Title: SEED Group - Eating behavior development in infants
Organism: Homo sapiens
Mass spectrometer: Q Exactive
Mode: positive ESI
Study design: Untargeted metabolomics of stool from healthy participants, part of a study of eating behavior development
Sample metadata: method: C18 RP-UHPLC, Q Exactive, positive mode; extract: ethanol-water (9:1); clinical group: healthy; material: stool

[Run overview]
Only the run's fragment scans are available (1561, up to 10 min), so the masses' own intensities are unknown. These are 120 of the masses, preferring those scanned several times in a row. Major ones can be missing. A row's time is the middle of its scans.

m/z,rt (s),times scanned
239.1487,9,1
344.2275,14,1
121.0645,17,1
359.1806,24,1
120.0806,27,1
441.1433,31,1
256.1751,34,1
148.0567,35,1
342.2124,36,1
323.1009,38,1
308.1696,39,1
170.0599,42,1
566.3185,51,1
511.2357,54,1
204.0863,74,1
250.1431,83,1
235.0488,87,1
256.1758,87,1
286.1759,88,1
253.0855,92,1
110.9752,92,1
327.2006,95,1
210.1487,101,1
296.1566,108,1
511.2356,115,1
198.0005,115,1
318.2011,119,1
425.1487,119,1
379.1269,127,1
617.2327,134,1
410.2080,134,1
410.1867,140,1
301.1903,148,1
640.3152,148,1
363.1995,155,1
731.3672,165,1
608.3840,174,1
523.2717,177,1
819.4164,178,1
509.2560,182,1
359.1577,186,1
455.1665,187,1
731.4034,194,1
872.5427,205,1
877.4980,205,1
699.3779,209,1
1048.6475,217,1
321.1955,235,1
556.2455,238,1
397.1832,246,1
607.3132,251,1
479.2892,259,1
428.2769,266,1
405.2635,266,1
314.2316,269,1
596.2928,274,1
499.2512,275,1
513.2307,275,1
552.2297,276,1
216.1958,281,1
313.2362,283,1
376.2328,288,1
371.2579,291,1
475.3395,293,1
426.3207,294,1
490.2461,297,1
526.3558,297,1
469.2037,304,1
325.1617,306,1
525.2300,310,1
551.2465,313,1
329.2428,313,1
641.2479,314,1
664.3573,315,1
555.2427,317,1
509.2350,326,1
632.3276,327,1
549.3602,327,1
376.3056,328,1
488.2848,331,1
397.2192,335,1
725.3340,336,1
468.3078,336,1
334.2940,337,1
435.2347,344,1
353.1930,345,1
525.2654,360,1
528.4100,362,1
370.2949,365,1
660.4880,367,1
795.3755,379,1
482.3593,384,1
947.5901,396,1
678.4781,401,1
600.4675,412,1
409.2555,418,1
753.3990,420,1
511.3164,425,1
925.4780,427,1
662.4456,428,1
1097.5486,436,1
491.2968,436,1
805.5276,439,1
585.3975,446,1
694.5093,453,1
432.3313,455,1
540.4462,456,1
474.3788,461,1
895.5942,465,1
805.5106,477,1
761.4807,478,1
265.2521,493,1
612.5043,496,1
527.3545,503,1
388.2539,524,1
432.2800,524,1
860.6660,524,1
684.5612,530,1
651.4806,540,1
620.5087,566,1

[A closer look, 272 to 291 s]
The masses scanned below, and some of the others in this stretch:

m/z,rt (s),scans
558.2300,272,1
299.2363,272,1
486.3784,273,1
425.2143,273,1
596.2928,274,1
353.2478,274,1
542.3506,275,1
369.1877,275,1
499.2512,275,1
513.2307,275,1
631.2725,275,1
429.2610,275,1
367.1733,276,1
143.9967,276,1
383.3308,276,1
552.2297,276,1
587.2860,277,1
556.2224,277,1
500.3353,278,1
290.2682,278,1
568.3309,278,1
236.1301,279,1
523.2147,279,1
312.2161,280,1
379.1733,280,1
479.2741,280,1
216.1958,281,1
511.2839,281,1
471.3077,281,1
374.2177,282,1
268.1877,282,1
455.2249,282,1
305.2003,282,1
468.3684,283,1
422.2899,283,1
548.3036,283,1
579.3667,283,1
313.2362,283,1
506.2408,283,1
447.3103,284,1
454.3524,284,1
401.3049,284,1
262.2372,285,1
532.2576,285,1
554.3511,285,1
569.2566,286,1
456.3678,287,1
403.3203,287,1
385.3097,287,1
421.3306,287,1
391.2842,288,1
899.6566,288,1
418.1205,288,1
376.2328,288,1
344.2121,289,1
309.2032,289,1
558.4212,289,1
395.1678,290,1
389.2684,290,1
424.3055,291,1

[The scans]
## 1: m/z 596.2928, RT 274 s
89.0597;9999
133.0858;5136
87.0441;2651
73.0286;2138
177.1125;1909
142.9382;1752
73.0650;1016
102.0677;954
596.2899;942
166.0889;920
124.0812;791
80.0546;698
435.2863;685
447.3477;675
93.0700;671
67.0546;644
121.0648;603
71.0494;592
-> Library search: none. No confident formula. By mass alone: 121.0648 C8H9O+, 93.0700 C7H9+, 89.0597 C4H9O2+, 87.0441 C4H7O2+, 73.0650 C4H9O+, 73.0286 C3H5O2+, 71.0494 C4H7O+, 67.0546 C5H7+.

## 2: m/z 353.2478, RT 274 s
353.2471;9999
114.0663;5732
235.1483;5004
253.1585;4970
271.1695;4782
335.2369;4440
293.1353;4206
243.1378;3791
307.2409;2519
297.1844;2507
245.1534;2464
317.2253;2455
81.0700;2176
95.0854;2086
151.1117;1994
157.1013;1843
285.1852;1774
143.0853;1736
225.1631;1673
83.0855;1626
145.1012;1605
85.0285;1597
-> Ion formula C24H33O2+; adduct and structure open. Class: Steroids and steroid derivatives.
Peak formulas, by exact mass:
353.2471: precursor
335.2369: C24H31O+ (loss of H2O)
317.2253: C24H29+ (loss of 2 H2O)
307.2409: C23H31+ (loss of CH2O2)
297.1844: C20H25O2+ (loss of C4H8)
285.1852: C19H25O2+ (loss of C5H8)
271.1695: C18H23O2+ (loss of C6H10)
253.1585: C18H21O+
245.1534: C16H21O2+
243.1378: C16H19O2+
235.1483: C18H19+
225.1631: C17H21+
157.1013: C12H13+
151.1117: C10H15O+
145.1012: C11H13+
143.0853: C11H11+
95.0854: C7H11+
85.0285: C4H5O2+
83.0855: C6H11+
81.0700: C6H9+

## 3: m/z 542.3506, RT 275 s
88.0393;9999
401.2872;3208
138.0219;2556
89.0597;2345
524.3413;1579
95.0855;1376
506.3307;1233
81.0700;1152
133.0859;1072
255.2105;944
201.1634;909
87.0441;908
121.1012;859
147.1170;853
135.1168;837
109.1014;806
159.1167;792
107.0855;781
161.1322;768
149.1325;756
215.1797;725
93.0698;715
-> Likely formula C29H51NO6S ([M+H]+, ion C29H52NO6S+).
Peak formulas, by exact mass:
524.3413: C29H50NO5S+ (loss of H2O)
506.3307: C29H48NO4S+ (loss of 2 H2O)
401.2872: C26H41OS+
255.2105: C19H27+
215.1797: C16H23+
201.1634: C15H21+
161.1322: C12H17+
159.1167: C12H15+
149.1325: C11H17+
147.1170: C11H15+
138.0219: C3H8NO3S+
135.1168: C10H15+
121.1012: C9H13+
109.1014: C8H13+
107.0855: C8H11+
95.0855: C7H11+
93.0698: C7H9+
88.0393: C3H6NO2+
87.0441: C4H7O2+
81.0700: C6H9+

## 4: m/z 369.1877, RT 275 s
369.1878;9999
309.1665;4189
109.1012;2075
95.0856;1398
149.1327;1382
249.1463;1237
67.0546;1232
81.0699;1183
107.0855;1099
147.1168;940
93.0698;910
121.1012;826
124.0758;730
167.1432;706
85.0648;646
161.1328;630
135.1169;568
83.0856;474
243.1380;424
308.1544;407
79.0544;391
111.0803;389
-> Likely formula C17H30O7 ([M+Na]+, ion C17H30NaO7+).
Peak formulas, by exact mass:
369.1878: precursor
309.1665: C15H26NaO5+ (loss of C2H4O2)
249.1463: C13H22NaO3+
243.1380: C16H19O2+
167.1432: C11H19O+
161.1328: C12H17+
149.1327: C11H17+
147.1168: C11H15+
135.1169: C10H15+
121.1012: C9H13+
111.0803: C7H11O+
109.1012: C8H13+
107.0855: C8H11+
95.0856: C7H11+
93.0698: C7H9+
85.0648: C5H9O+
83.0856: C6H11+
81.0699: C6H9+
79.0544: C6H7+
67.0546: C5H7+

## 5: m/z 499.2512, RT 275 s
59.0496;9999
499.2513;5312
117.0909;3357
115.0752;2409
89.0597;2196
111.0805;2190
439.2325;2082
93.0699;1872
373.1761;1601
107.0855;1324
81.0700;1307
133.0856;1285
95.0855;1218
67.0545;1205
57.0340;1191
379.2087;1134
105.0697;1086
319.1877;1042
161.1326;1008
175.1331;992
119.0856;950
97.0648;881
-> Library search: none. Formula candidates: C23H40NaO10+ 0.13. Mass differences fit C6H12O6 to 319.1877. By mass alone: 161.1326 C12H17+, 119.0856 C9H11+, 117.0909 C6H13O2+, 115.0752 C6H11O2+, 111.0805 C7H11O+, 107.0855 C8H11+, 105.0697 C8H9+, 97.0648 C6H9O+, 95.0855 C7H11+, 93.0699 C7H9+, 89.0597 C4H9O2+, 81.0700 C6H9+, 67.0545 C5H7+, 59.0496 C3H7O+, 57.0340 C3H5O+.

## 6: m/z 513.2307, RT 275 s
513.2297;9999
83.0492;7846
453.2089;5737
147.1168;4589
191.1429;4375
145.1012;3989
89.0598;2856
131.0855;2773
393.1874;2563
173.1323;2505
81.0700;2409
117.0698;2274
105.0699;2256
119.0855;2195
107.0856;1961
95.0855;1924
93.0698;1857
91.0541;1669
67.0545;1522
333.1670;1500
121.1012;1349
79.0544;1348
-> Likely formula C23H38O11 ([M+Na]+, ion C23H38NaO11+). This scan alone may not settle the call.
Peak formulas, by exact mass:
513.2297: precursor
453.2089: C21H34NaO9+ (loss of C2H4O2)
393.1874: C19H30NaO7+
333.1670: C17H26NaO5+
191.1429: C13H19O+
173.1323: C13H17+
147.1168: C11H15+
145.1012: C11H13+
131.0855: C10H11+
121.1012: C9H13+
119.0855: C9H11+
117.0698: C9H9+
107.0856: C8H11+
105.0699: C8H9+
95.0855: C7H11+
93.0698: C7H9+
91.0541: C7H7+
89.0598: C4H9O2+
83.0492: C5H7O+
81.0700: C6H9+
79.0544: C6H7+
67.0545: C5H7+

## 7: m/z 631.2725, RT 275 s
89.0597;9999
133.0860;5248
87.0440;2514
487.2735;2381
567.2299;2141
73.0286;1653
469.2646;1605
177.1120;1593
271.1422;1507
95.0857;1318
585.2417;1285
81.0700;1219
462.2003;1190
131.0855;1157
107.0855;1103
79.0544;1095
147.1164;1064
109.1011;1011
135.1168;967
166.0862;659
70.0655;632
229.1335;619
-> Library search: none. No confident formula. By mass alone: 147.1164 C11H15+, 135.1168 C10H15+, 131.0855 C10H11+, 109.1011 C8H13+, 107.0855 C8H11+, 95.0857 C7H11+, 89.0597 C4H9O2+, 87.0440 C4H7O2+, 81.0700 C6H9+, 79.0544 C6H7+, 73.0286 C3H5O2+, 70.0655 C4H8N+.

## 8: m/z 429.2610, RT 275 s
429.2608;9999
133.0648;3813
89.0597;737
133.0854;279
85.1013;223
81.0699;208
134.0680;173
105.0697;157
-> Ion formula probably C24H38NaO5+.
Peak formulas, by exact mass:
429.2608: precursor
133.0648: C9H9O+
105.0697: C8H9+
85.1013: C6H13+
81.0699: C6H9+

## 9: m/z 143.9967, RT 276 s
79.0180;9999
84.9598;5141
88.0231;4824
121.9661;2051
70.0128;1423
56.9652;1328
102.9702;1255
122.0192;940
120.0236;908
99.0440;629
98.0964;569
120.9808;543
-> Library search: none. No confident formula. By mass alone: 79.0180 C5H3O+.

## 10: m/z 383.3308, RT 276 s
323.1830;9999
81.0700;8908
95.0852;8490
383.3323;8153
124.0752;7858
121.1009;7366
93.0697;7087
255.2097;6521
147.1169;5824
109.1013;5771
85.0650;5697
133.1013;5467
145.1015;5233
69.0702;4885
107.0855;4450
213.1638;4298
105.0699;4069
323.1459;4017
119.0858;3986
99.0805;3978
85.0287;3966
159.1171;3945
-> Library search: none. No confident formula. By mass alone: 159.1171 C12H15+, 147.1169 C11H15+, 145.1015 C11H13+, 121.1009 C9H13+, 119.0858 C9H11+, 109.1013 C8H13+, 107.0855 C8H11+, 105.0699 C8H9+, 99.0805 C6H11O+, 95.0852 C7H11+, 93.0697 C7H9+, 85.0650 C5H9O+, 85.0287 C4H5O2+, 81.0700 C6H9+, 69.0702 C5H9+.

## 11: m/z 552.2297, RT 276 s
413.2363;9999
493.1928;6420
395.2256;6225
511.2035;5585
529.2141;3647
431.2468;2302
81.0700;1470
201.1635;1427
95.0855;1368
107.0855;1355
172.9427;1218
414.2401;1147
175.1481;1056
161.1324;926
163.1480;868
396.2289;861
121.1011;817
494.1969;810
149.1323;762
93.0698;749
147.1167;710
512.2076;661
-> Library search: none. No confident formula. By mass alone: 163.1480 C12H19+, 161.1324 C12H17+, 149.1323 C11H17+, 147.1167 C11H15+, 121.1011 C9H13+, 107.0855 C8H11+, 95.0855 C7H11+, 93.0698 C7H9+, 81.0700 C6H9+.

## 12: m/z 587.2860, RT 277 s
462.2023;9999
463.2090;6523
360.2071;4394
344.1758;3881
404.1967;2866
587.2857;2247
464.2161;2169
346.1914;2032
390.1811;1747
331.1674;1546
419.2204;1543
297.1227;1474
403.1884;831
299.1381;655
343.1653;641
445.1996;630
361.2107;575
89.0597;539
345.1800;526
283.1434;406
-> Likely formula C33H38N4O6 ([M+H]+, ion C33H39N4O6+). Class: Tetrapyrroles and derivatives.
Chance of each structure for C33H38N4O6 [M+H]+:
C=CC1=C(C)C(=O)NC1=CC1=NC(=Cc2[nH]c(CC3NC(=O)C(CC)=C3C)c(C)c2CCC(=O)O)C(CCC(=O)O)=C1C (in silico) 12%
something else 88%
Peak formulas, by exact mass:
587.2857: precursor
464.2161: C26H30N3O5+
463.2090: C26H29N3O5+•
462.2023: C26H28N3O5+
445.1996: C28H29O5+
419.2204: C27H31O4+
404.1967: C24H26N3O3+
390.1811: C23H24N3O3+
360.2071: C23H26N3O+
346.1914: C22H24N3O+
344.1758: C22H22N3O+
343.1653: C19H23N2O4+
331.1674: C21H21N3O+•
299.1381: C17H19N2O3+
297.1227: C17H17N2O3+
283.1434: C17H19N2O2+

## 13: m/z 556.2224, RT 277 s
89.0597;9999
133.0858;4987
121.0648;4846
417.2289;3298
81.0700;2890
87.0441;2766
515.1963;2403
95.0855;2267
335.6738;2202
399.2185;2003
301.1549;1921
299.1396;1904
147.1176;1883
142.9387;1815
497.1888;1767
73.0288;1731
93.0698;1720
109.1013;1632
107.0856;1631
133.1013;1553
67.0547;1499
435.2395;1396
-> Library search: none. No confident formula. By mass alone: 121.0648 C8H9O+, 109.1013 C8H13+, 107.0856 C8H11+, 95.0855 C7H11+, 93.0698 C7H9+, 89.0597 C4H9O2+, 87.0441 C4H7O2+, 81.0700 C6H9+, 73.0288 C3H5O2+, 67.0547 C5H7+.

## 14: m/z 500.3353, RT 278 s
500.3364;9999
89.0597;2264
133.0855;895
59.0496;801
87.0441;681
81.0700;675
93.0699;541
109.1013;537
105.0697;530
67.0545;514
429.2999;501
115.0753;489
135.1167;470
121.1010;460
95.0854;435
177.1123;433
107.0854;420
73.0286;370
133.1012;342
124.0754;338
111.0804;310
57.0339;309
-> Ion formula probably C30H46NO5+. This ion alone may not settle the call.
Peak formulas, by exact mass:
500.3364: precursor
429.2999: C27H41O4+ (loss of C3H5NO)
135.1167: C10H15+
124.0754: C7H10NO+
121.1010: C9H13+
115.0753: C6H11O2+
111.0804: C7H11O+
109.1013: C8H13+
107.0854: C8H11+
105.0697: C8H9+
95.0854: C7H11+
93.0699: C7H9+
87.0441: C4H7O2+
81.0700: C6H9+
73.0286: C3H5O2+
67.0545: C5H7+
59.0496: C3H7O+
57.0339: C3H5O+

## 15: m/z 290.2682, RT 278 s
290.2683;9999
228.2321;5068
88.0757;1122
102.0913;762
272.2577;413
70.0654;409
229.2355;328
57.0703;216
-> [M+H]+ of C16H35NO3; probably 2-[decyl-[2-(2-hydroxyethoxy)ethyl]amino]ethanol, CCCCCCCCCCN(CCO)CCOCCO or a near isomer.
Peak formulas, by exact mass:
290.2683: precursor
272.2577: C16H34NO2+ (loss of H2O)
228.2321: C14H30NO+ (loss of C2H6O2)
102.0913: C5H12NO+
88.0757: C4H10NO+
70.0654: C4H8N+
57.0703: C4H9+

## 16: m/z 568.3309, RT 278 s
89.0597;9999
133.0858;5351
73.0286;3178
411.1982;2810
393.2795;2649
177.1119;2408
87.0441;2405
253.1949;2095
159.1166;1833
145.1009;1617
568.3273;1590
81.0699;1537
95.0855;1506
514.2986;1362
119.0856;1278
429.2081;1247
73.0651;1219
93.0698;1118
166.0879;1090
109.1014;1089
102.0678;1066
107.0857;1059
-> Ion formula probably C30H50NO7S+. This scan alone may not settle the call.
Peak formulas, by exact mass:
568.3273: precursor
514.2986: C30H44NO4S+ (loss of 3 H2O)
393.2795: C27H37O2+
253.1949: C19H25+
159.1166: C12H15+
145.1009: C11H13+
119.0856: C9H11+
109.1014: C8H13+
107.0857: C8H11+
95.0855: C7H11+
93.0698: C7H9+
87.0441: C4H7O2+
81.0699: C6H9+
73.0651: C4H9O+
73.0286: C3H5O2+

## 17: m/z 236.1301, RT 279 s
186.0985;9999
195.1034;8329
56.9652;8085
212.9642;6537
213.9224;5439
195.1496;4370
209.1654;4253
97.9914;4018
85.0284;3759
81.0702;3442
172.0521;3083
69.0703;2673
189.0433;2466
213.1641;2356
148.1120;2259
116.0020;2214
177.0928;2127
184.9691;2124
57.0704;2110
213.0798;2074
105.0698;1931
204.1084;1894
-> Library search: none. No confident formula. By mass alone: 81.0702 C6H9+, 69.0703 C5H9+, 57.0704 C4H9+.

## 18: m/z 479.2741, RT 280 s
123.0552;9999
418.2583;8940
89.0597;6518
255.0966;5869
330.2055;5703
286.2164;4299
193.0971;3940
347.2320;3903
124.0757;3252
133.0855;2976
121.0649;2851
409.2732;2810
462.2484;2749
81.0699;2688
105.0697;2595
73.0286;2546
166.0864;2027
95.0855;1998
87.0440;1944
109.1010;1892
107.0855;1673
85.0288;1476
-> Ion formula probably C25H39N2O7+.
Peak formulas, by exact mass:
462.2484: C25H36NO7+ (loss of NH3)
418.2583: C24H36NO5+ (loss of CH3NO2)
347.2320: C20H31N2O3+
330.2055: C20H28NO3+
286.2164: C19H28NO+
255.0966: C11H15N2O5+
193.0971: C10H13N2O2+
166.0864: C9H12NO2+
124.0757: C7H10NO+
123.0552: C6H7N2O+
121.0649: C8H9O+
109.1010: C8H13+
107.0855: C8H11+
105.0697: C8H9+
95.0855: C7H11+
87.0440: C4H7O2+
85.0288: C4H5O2+
81.0699: C6H9+
73.0286: C3H5O2+

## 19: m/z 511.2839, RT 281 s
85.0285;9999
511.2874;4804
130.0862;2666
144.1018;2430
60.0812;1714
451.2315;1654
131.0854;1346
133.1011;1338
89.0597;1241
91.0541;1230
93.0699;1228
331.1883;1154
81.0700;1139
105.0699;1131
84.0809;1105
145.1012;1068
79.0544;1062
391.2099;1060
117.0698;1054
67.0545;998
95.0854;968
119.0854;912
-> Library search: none. No confident formula. By mass alone: 145.1012 C11H13+, 144.1018 C7H14NO2+, 131.0854 C10H11+, 130.0862 C6H12NO2+, 119.0854 C9H11+, 117.0698 C9H9+, 105.0699 C8H9+, 95.0854 C7H11+, 93.0699 C7H9+, 91.0541 C7H7+, 89.0597 C4H9O2+, 85.0285 C4H5O2+, 84.0809 C5H10N+, 81.0700 C6H9+, 79.0544 C6H7+, 67.0545 C5H7+, 60.0812 C3H10N+.

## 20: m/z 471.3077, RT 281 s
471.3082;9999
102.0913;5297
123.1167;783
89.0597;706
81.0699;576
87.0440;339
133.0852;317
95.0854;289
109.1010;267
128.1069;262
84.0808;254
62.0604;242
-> Ion formula C27H44NaO5+; adduct and structure open. This ion alone may not settle the call.

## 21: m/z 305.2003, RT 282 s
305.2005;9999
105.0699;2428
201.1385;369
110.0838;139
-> Ion formula C21H25N2+; adduct and structure open.
Peak formulas, by exact mass:
305.2005: precursor
201.1385: C13H17N2+
105.0699: C8H9+

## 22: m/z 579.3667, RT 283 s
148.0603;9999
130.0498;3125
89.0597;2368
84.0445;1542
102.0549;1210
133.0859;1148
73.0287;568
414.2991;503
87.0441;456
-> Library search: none. No confident formula. By mass alone: 130.0498 C5H8NO3+, 102.0549 C4H8NO2+, 89.0597 C4H9O2+, 84.0445 C4H6NO+, 73.0287 C3H5O2+.

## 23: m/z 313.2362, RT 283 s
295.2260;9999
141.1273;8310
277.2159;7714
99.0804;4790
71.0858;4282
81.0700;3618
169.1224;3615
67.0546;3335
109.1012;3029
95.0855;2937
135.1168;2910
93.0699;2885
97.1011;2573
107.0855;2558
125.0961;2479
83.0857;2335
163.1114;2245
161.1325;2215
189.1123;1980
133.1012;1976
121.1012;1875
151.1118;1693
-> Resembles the [M+H]+ spectrum of FA 18:2;O (m/z 297.2424); the precursor differs by +O. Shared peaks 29, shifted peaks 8. So [M+H]+ of C18H32O4. The scaffold is a hypothesis.
Peak formulas, by exact mass:
295.2260: C18H31O3+ (loss of H2O)
277.2159: C18H29O2+ (loss of 2 H2O)
169.1224: C10H17O2+
163.1114: C11H15O+
161.1325: C12H17+
151.1118: C10H15O+
135.1168: C10H15+
125.0961: C8H13O+
121.1012: C9H13+
109.1012: C8H13+
107.0855: C8H11+
99.0804: C6H11O+
97.1011: C7H13+
95.0855: C7H11+
93.0699: C7H9+
83.0857: C6H11+
81.0700: C6H9+
71.0858: C5H11+
67.0546: C5H7+

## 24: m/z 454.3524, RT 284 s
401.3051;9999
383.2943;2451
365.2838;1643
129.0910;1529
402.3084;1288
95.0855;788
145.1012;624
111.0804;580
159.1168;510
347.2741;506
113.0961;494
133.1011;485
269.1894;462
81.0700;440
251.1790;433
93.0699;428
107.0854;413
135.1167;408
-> Likely formula C26H44O5 ([M+NH4]+, ion C26H48NO5+).
Peak formulas, by exact mass:
401.3051: C26H41O3+ (loss of 2 H2O + NH3)
383.2943: C26H39O2+
365.2838: C26H37O+
159.1168: C12H15+
145.1012: C11H13+
135.1167: C10H15+
129.0910: C7H13O2+
113.0961: C7H13O+
111.0804: C7H11O+
107.0854: C8H11+
95.0855: C7H11+
93.0699: C7H9+
81.0700: C6H9+

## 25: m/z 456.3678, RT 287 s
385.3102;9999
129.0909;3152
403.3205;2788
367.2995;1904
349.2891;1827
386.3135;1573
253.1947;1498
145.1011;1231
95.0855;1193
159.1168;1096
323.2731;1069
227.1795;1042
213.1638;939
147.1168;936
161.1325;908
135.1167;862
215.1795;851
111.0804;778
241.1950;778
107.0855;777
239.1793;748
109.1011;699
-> Tentatively CC(O)C(O)CCC(C)C1CCC2C3C(O)CC4CC(O)CCC4(C)C3CC(O)C12C or a related isomer (C26H46O5, [M+NH4]+).
Chance of each structure for C26H46O5 [M+NH4]+:
CC(O)C(O)CCC(C)C1CCC2C3C(O)CC4CC(O)CCC4(C)C3CC(O)C12C 22%
CC(CCC(O)CCO)C1CCC2C3C(O)CC4CC(O)CCC4(C)C3CC(O)C12C 13%
something else 65%
Peak formulas, by exact mass:
403.3205: C26H43O3+ (loss of 2 H2O + NH3)
385.3102: C26H41O2+
367.2995: C26H39O+
323.2731: C24H35+
241.1950: C18H25+
239.1793: C18H23+
227.1795: C17H23+
215.1795: C16H23+
213.1638: C16H21+
161.1325: C12H17+
159.1168: C12H15+
147.1168: C11H15+
145.1011: C11H13+
135.1167: C10H15+
129.0909: C7H13O2+
111.0804: C7H11O+
109.1011: C8H13+
107.0855: C8H11+
95.0855: C7H11+

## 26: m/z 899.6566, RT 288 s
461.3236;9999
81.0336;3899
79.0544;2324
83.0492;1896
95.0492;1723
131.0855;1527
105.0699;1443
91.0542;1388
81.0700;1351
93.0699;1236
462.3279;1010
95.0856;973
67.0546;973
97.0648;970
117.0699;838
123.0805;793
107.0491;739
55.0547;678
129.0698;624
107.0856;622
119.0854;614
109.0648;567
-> Appears at about the same time as scan 25, and the two masses fit one molecule, C26H46O5, as [M+NH4]+ there and [2M+Na]+ here. So this ion is probably C52H92NaO10+.
Peak formulas, by exact mass:
461.3236: C26H46NaO5+
131.0855: C10H11+
129.0698: C10H9+
123.0805: C8H11O+
119.0854: C9H11+
117.0699: C9H9+
109.0648: C7H9O+
107.0856: C8H11+
107.0491: C7H7O+
105.0699: C8H9+
97.0648: C6H9O+
95.0856: C7H11+
95.0492: C6H7O+
93.0699: C7H9+
91.0542: C7H7+
83.0492: C5H7O+
81.0700: C6H9+
81.0336: C5H5O+
79.0544: C6H7+
67.0546: C5H7+
55.0547: C4H7+

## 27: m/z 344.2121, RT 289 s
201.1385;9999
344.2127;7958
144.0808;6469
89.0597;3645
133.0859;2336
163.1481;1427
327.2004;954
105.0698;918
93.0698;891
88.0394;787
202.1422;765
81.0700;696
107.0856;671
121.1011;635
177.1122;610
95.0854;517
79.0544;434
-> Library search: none. No confident formula. By mass alone: 163.1481 C12H19+, 144.0808 C10H10N+, 121.1011 C9H13+, 107.0856 C8H11+, 105.0698 C8H9+, 95.0854 C7H11+, 93.0698 C7H9+, 89.0597 C4H9O2+, 88.0394 C3H6NO2+, 81.0700 C6H9+.

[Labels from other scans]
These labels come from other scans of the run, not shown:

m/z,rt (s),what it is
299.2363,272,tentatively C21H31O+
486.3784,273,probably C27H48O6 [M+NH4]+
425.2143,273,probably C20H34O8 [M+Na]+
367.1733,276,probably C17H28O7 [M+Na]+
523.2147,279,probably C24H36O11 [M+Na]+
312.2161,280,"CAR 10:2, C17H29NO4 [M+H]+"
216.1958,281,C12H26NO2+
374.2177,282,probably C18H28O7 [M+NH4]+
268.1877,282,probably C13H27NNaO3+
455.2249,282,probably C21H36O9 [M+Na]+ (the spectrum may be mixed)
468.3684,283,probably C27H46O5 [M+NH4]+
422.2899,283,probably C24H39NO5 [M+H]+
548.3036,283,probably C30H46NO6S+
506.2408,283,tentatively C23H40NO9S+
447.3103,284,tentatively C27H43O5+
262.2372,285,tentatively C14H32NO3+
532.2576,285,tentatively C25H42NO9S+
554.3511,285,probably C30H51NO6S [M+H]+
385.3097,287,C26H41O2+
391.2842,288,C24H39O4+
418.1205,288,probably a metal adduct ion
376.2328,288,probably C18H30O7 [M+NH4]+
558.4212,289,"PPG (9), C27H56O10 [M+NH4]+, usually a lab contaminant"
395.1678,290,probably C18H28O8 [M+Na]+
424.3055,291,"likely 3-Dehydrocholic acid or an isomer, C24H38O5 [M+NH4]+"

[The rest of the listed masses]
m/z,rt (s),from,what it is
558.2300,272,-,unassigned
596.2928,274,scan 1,unassigned
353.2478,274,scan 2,C24H33O2+
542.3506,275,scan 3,probably C29H51NO6S [M+H]+
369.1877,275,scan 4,probably C17H30O7 [M+Na]+
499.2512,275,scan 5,unassigned
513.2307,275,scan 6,probably C23H38O11 [M+Na]+
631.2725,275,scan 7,unassigned
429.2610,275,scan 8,tentatively C24H38NaO5+
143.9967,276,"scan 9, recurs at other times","unassigned (perhaps background, or a peak's tail)"
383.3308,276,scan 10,unassigned
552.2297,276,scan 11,unassigned
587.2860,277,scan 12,probably C33H38N4O6 [M+H]+
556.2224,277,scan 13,unassigned
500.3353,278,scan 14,tentatively C30H46NO5+
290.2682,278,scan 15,"likely 2-[decyl-[2-(2-hydroxyethoxy)ethyl]amino]ethanol or an isomer, C16H35NO3 [M+H]+, usually a lab contaminant"
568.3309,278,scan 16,tentatively C30H50NO7S+
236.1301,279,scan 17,unassigned
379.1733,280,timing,probably [M+Na]+ of the molecule that gives 374.2177 (C18H28O7)
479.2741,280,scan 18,tentatively C25H39N2O7+
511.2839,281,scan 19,unassigned
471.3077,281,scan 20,probably C27H44NaO5+
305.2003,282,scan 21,C21H25N2+
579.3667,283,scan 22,unassigned
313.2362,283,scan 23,probably C18H32O4 [M+H]+
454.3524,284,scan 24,probably C26H44O5 [M+NH4]+
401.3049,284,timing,probably [M+H-2H2O]+ of the molecule that gives 454.3524 (C26H44O5)
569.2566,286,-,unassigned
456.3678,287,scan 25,"tentatively CC(O)C(O)CCC(C)C1CCC2C3C(O)CC4CC(O)CCC4(C)C3CC(O)C12C or an isomer, C26H46O5 [M+NH4]+"
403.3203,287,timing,probably [M+H-2H2O]+ of the molecule that gives 456.3678 (C26H46O5)
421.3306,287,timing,probably [M+H-H2O]+ of the molecule that gives 456.3678 (C26H46O5)
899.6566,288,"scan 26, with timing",probably [2M+Na]+ of the molecule that gives 456.3678 (C26H46O5)
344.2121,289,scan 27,unassigned
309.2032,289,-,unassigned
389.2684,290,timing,probably [M+H-H2O]+ of the molecule that gives 424.3055 (likely 3-Dehydrocholic acid or an isomer)

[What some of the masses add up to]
- At 282 s, 2 masses probably come from one molecule, C18H28O7: 374.2177 [M+NH4]+ and 379.1733 [M+Na]+.
- At 284 s, 2 masses probably come from one molecule, C26H44O5: 454.3524 [M+NH4]+ and 401.3049 [M+H-2H2O]+.
- At 287 s, 4 masses probably come from one molecule, tentatively CC(O)C(O)CCC(C)C1CCC2C3C(O)CC4CC(O)CCC4(C)C3CC(O)C12C or an isomer (C26H46O5): 456.3678 [M+NH4]+, 421.3306 [M+H-H2O]+, 403.3203 [M+H-2H2O]+ and 899.6566 [2M+Na]+.
- At 291 s, 2 masses probably come from one molecule, likely 3-Dehydrocholic acid or an isomer (C24H38O5): 424.3055 [M+NH4]+ and 389.2684 [M+H-H2O]+.